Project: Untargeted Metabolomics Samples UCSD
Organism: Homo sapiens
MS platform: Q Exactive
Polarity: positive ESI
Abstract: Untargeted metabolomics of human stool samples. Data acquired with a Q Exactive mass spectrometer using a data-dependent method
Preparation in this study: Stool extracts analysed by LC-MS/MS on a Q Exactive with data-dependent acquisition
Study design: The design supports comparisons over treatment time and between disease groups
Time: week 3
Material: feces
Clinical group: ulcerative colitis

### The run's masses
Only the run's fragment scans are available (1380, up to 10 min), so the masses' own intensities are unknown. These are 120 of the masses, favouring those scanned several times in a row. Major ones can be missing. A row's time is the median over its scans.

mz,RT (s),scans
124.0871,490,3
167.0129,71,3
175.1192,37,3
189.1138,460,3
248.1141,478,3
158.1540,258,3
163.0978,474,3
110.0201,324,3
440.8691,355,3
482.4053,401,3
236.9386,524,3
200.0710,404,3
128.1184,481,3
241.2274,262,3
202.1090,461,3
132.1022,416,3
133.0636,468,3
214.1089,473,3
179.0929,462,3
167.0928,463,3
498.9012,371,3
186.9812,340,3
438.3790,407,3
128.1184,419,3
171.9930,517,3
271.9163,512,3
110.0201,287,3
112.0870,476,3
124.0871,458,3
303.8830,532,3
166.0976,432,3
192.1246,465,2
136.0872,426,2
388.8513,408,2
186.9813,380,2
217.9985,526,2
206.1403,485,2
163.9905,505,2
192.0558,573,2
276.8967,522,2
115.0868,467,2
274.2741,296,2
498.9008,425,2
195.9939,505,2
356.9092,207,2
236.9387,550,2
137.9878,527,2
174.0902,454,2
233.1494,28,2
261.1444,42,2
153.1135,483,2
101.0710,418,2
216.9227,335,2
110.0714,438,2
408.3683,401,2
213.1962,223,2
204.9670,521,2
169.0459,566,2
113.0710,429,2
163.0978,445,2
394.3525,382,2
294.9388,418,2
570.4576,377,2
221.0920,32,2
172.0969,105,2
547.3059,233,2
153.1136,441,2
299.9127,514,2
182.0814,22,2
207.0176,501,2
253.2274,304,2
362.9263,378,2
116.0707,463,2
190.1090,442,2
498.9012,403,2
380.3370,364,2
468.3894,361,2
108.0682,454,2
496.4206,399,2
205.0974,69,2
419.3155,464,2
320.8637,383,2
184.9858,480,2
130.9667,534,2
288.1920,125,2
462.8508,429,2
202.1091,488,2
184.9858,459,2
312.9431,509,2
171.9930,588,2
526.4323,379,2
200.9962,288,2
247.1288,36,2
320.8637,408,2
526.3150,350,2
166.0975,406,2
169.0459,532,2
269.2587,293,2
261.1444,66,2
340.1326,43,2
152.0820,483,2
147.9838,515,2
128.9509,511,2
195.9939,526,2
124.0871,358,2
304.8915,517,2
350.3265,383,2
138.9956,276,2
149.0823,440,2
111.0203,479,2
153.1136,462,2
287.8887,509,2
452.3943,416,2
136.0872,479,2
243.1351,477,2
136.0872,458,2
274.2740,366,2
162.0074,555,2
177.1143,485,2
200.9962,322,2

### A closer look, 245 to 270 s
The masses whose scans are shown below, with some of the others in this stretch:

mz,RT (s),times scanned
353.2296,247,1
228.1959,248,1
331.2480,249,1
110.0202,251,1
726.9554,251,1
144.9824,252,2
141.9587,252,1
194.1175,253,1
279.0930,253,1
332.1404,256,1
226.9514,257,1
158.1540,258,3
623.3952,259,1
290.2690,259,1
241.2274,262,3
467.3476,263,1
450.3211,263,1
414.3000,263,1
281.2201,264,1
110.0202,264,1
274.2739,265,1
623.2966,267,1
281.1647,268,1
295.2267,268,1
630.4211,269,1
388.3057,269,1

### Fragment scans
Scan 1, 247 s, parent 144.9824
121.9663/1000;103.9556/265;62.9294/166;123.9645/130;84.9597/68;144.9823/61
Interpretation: Reads as inorganic or metal-containing ion.

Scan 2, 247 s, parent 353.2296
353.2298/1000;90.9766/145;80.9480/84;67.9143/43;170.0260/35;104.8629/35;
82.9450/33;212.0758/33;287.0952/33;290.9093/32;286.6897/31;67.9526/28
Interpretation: Tentative composition C18H34NaO5+. This scan alone may not settle the call.

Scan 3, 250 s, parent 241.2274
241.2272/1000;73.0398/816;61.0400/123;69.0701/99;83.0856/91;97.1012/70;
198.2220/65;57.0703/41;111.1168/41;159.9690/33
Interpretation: Likely formula C14H28N2O ([M+H]+, ion C14H29N2O+).
Candidates for C14H28N2O [M+H]+, with the chance of each: 4-undecylimidazolidin-2-one, CCCCCCCCCCCC1CNC(=O)N1 (0.08) | 5,5-dipentyl-1,3-diazinan-2-one, CCCCCC1(CCCCC)CNC(=O)NC1 (0.07) | 4,5,6-tri(propan-2-yl)-1,3-diazepan-2-one, CC(C)C1CNC(=O)NC(C(C)C)C1C(C)C (0.04) | CCCCCC1(CCCCC)CCNC(=O)N1 (in silico) (0.03) | something else (0.78)
Peaks: 57.0703 C4H9+ | 69.0701 C5H9+ | 73.0398 C2H5N2O+ | 83.0856 C6H11+ | 97.1012 C7H13+ | 111.1168 C8H15+ | 198.2220 C13H28N+ | 241.2272 C14H29N2O+ (precursor)

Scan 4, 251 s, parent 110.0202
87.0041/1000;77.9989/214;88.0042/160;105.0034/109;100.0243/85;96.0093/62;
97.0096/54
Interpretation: Reads as inorganic or metal-containing ion.

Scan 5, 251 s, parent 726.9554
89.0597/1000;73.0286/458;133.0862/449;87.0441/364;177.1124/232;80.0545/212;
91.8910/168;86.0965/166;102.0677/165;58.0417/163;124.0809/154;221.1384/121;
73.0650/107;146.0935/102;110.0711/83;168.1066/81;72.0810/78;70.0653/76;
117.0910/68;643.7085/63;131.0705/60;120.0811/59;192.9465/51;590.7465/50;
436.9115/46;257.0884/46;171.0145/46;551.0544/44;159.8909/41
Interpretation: By mass alone: 133.0862 C6H13O3+, 131.0705 C6H11O3+, 120.0811 C8H10N+, 117.0910 C6H13O2+, 110.0711 C5H8N3+, 89.0597 C4H9O2+, 87.0441 C4H7O2+, 86.0965 C5H12N+, 73.0650 C4H9O+, 73.0286 C3H5O2+, 72.0810 C4H10N+, 70.0653 C4H8N+. Often a marker: 133.0862 (polyethylene glycol unit), 89.0597 (polyethylene glycol unit), 86.0965 (leucine or isoleucine immonium); isomers are possible. Formula: undetermined. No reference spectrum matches.

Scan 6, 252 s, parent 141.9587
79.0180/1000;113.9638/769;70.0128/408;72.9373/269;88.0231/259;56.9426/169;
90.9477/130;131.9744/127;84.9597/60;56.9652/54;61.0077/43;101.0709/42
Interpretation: Reads as inorganic or metal-containing ion.

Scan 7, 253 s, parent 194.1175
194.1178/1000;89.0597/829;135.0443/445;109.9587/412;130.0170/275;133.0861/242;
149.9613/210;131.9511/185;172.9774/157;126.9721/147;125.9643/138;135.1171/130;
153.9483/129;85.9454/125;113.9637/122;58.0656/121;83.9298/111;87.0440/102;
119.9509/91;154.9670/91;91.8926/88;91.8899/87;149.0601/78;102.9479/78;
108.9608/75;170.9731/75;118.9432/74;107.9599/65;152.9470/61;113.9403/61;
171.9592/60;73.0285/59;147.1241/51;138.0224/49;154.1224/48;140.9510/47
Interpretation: Tentative composition C11H16NO2+.

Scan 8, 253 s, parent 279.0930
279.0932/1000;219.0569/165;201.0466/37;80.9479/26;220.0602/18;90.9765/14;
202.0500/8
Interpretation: Tentative composition C18H16OP+.

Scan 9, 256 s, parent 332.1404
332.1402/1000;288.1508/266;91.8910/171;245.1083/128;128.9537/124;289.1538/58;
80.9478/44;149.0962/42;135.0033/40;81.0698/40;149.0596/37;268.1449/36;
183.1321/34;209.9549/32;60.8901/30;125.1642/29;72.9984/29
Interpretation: Composition C17H19FN3O3+; not identified further. This scan alone may not settle the call.

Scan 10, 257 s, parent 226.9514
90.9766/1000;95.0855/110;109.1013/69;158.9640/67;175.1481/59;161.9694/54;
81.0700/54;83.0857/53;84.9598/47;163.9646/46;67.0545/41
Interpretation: Reads as salt cluster ion. This scan alone may not settle the call.

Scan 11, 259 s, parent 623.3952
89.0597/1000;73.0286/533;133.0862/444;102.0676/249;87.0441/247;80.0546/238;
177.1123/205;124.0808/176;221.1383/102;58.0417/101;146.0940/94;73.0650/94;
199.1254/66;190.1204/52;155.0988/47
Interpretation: By mass alone: 133.0862 C6H13O3+, 89.0597 C4H9O2+, 87.0441 C4H7O2+, 73.0650 C4H9O+, 73.0286 C3H5O2+. Often a marker: 133.0862 (polyethylene glycol unit), 89.0597 (polyethylene glycol unit); isomers are possible. Formula: undetermined. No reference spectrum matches.

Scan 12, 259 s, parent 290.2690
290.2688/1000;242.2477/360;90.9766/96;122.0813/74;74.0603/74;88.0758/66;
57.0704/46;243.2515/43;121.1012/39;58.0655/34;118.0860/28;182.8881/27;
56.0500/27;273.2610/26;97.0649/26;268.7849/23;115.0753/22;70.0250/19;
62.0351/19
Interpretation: Likely formula C16H35NO3 ([M+H]+, ion C16H36NO3+). Class: Organonitrogen compounds.
Candidates for C16H35NO3 [M+H]+, with the chance of each: N,N-bis(2-hydroxyethyl)dodecan-1-amine oxide, CCCCCCCCCCCC[N+]([O-])(CCO)CCO (0.49) | something else (0.51)
Peaks: 56.0500 C3H6N+ | 57.0704 C4H9+ | 58.0655 C3H8N+ | 74.0603 C3H8NO+ | 88.0758 C4H10NO+ | 97.0649 C6H9O+ | 115.0753 C6H11O2+ | 118.0860 C5H12NO2+ | 121.1012 C9H13+ | 122.0813 C4H12NO3+ | 242.2477 C15H32NO+ | 290.2688 C16H36NO3+ (precursor)

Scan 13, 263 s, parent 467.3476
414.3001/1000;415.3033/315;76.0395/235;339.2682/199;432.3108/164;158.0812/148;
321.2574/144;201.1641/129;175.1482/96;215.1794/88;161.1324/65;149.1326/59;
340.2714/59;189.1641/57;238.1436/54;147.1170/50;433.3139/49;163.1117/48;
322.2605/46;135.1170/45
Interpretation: Likely Glycoursodeoxycholic acid, CC(CCC(=O)NCC(=O)O)C1CCC2C3C(O)CC4CC(O)CCC4(C)C3CCC12C or a close isomer (C26H43NO5, [M+NH4]+). Class: Steroids and steroid derivatives.
Peaks: 76.0395 C2H6NO2+ | 135.1170 C10H15+ | 147.1170 C11H15+ | 149.1326 C11H17+ | 158.0812 C7H12NO3+ | 161.1324 C12H17+ | 163.1117 C11H15O+ | 175.1482 C13H19+ | 189.1641 C14H21+ | 201.1641 C15H21+ | 215.1794 C16H23+ | 238.1436 C13H20NO3+ | 321.2574 C24H33+ | 339.2682 C24H35O+ | 414.3001 C26H40NO3+ | 432.3108 C26H42NO4+

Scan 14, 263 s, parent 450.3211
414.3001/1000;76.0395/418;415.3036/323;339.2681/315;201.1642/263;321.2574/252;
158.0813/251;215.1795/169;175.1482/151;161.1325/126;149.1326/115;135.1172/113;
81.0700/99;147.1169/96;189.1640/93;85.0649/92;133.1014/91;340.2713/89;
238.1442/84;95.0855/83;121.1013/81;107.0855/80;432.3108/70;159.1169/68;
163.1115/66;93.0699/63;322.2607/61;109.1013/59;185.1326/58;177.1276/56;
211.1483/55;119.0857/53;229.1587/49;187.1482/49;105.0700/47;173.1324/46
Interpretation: Elutes with scan 13, and the two masses fit one molecule, C26H43NO5, as [M+NH4]+ there and [M+H]+ here. Neutral formula C26H43NO5 ([M+H]+); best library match Glycoursodeoxycholic acid, SMILES C(=O)(O)CNC(=O)CCC(C)C1CCC2C3C(O)CC4CC(O)CCC4(C)C3CCC12C. Compound class: Lipids and lipid-like molecules / Steroids and steroid derivatives.
Peaks: 76.0395 C2H6NO2+ | 81.0700 C6H9+ | 85.0649 C5H9O+ | 93.0699 C7H9+ | 95.0855 C7H11+ | 105.0700 C8H9+ | 107.0855 C8H11+ | 109.1013 C8H13+ | 119.0857 C9H11+ | 121.1013 C9H13+ | 133.1014 C10H13+ | 135.1172 C10H15+ | 147.1169 C11H15+ | 149.1326 C11H17+ | 158.0813 C7H12NO3+ | 159.1169 C12H15+ | 161.1325 C12H17+ | 163.1115 C11H15O+ | 173.1324 C13H17+ | 175.1482 C13H19+ | 177.1276 C12H17O+ | 185.1326 C14H17+ | 187.1482 C14H19+ | 189.1640 C14H21+ | 201.1642 C15H21+ | 211.1483 C16H19+ | 215.1795 C16H23+ | 229.1587 C16H21O+ | 238.1442 C13H20NO3+ | 321.2574 C24H33+ | 339.2681 C24H35O+ | 414.3001 C26H40NO3+ | 432.3108 C26H42NO4+

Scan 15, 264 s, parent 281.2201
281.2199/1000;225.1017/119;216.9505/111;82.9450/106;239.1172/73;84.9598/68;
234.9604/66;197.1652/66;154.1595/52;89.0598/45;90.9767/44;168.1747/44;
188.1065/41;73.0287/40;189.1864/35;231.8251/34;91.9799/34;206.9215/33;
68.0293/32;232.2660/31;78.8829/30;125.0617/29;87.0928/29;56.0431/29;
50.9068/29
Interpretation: By mass alone: 168.1747 C11H22N+, 154.1595 C10H20N+, 89.0598 C4H9O2+, 73.0287 C3H5O2+. Often a marker: 89.0598 (polyethylene glycol unit); isomers are possible. Formula: undetermined. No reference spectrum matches.

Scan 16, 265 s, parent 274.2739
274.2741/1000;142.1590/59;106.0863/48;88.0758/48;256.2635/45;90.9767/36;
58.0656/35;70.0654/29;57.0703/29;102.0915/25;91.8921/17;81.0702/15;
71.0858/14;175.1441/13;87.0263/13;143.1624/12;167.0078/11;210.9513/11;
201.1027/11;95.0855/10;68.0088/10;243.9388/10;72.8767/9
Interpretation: Tentatively Lauryldiethanolamine, CCCCCCCCCCCCN(CCO)CCO or a related isomer (C16H35NO2, [M+H]+).
Candidates, with the chance of each: Lauryldiethanolamine, CCCCCCCCCCCCN(CCO)CCO as [M+H]+ (0.33) | Palmitic acid, CCCCCCCCCCCCCCCC(=O)O as [M+NH4]+ (0.22) | something else (0.45)
Peaks: 57.0703 C4H9+ | 58.0656 C3H8N+ | 70.0654 C4H8N+ | 71.0858 C5H11+ | 81.0702 C6H9+ | 88.0758 C4H10NO+ | 95.0855 C7H11+ | 102.0915 C5H12NO+ | 106.0863 C4H12NO2+ | 142.1590 C9H20N+ | 256.2635 C16H34NO+ | 274.2741 C16H36NO2+ (precursor)

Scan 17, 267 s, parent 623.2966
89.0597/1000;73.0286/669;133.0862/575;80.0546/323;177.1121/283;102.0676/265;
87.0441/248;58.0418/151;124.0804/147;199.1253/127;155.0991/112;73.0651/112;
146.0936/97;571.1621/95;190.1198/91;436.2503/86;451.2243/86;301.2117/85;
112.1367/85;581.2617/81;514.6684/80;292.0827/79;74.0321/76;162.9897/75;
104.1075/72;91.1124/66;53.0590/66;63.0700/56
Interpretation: By mass alone: 133.0862 C6H13O3+, 104.1075 C5H14NO+, 89.0597 C4H9O2+, 87.0441 C4H7O2+, 73.0651 C4H9O+, 73.0286 C3H5O2+. Often a marker: 133.0862 (polyethylene glycol unit), 89.0597 (polyethylene glycol unit); isomers are possible. Formula: undetermined. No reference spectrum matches.

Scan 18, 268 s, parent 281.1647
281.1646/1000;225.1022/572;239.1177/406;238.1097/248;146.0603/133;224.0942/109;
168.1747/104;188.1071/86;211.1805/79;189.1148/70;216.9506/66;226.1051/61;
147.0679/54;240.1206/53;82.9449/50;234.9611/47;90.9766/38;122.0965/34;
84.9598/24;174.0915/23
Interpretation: Tentative composition C18H21N2O+.
Peaks: 122.0965 C8H12N+ | 146.0603 C9H8NO+ | 174.0915 C11H12NO+ | 188.1071 C12H14NO+ | 189.1148 C12H15NO+• | 224.0942 C14H12N2O+• | 225.1022 C14H13N2O+ | 238.1097 C15H14N2O+• | 239.1177 C15H15N2O+ | 281.1646 C18H21N2O+ (precursor)

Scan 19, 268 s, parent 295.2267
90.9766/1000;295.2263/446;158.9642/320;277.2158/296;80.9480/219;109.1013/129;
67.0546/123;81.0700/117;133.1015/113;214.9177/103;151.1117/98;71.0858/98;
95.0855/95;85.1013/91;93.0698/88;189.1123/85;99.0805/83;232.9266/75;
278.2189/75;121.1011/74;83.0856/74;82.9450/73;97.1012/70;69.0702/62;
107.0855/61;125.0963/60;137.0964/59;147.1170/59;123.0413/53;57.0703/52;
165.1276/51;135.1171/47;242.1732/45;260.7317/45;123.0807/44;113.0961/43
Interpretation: Likely formula C18H30O3 ([M+H]+, ion C18H31O3+). Much of the strong signal is not assigned to this ion.

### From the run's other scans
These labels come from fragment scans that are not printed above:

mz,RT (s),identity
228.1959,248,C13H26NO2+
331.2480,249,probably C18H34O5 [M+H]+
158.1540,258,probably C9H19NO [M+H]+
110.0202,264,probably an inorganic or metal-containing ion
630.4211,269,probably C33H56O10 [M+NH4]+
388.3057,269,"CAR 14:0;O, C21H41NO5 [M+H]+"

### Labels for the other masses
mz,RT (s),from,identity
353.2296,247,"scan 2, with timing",probably [M+Na]+ of the molecule that gives 331.2480 (C18H34O5)
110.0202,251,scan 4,probably an inorganic or metal-containing ion
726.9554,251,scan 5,not assigned
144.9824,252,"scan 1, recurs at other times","probably an inorganic or metal-containing ion (perhaps background, or a peak's tail)"
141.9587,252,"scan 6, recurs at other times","probably an inorganic or metal-containing ion (perhaps background, or a peak's tail)"
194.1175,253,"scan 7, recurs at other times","tentatively C11H16NO2+ (perhaps background, or a peak's tail)"
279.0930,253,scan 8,tentatively C18H16OP+
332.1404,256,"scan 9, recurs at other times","probably C17H19FN3O3+ (perhaps background, or a peak's tail)"
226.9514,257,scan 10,probably a salt cluster ion
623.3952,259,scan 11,not assigned
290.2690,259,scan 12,probably C16H35NO3 [M+H]+
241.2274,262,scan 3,probably C14H28N2O [M+H]+
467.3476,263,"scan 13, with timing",probably [M+NH4]+ of the molecule that gives 450.3211 (putatively Glycoursodeoxycholic acid)
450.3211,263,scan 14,"putatively Glycoursodeoxycholic acid, C26H43NO5 [M+H]+"
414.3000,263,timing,probably [M+H-2H2O]+ of the molecule that gives 450.3211 (putatively Glycoursodeoxycholic acid)
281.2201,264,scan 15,not assigned
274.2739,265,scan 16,"tentatively Lauryldiethanolamine or an isomer, C16H35NO2 [M+H]+, usually a lab contaminant"
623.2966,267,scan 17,not assigned
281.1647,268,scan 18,tentatively C18H21N2O+
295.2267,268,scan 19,probably C18H30O3 [M+H]+ (the spectrum may be mixed)

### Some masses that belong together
- At 249 s, 2 masses probably come from one molecule, C18H34O5: 331.2480 [M+H]+ and 353.2296 [M+Na]+.
- At 263 s, 3 masses probably come from one molecule, putatively Glycoursodeoxycholic acid (C26H43NO5): 450.3211 [M+H]+, 467.3476 [M+NH4]+ and 414.3000 [M+H-2H2O]+.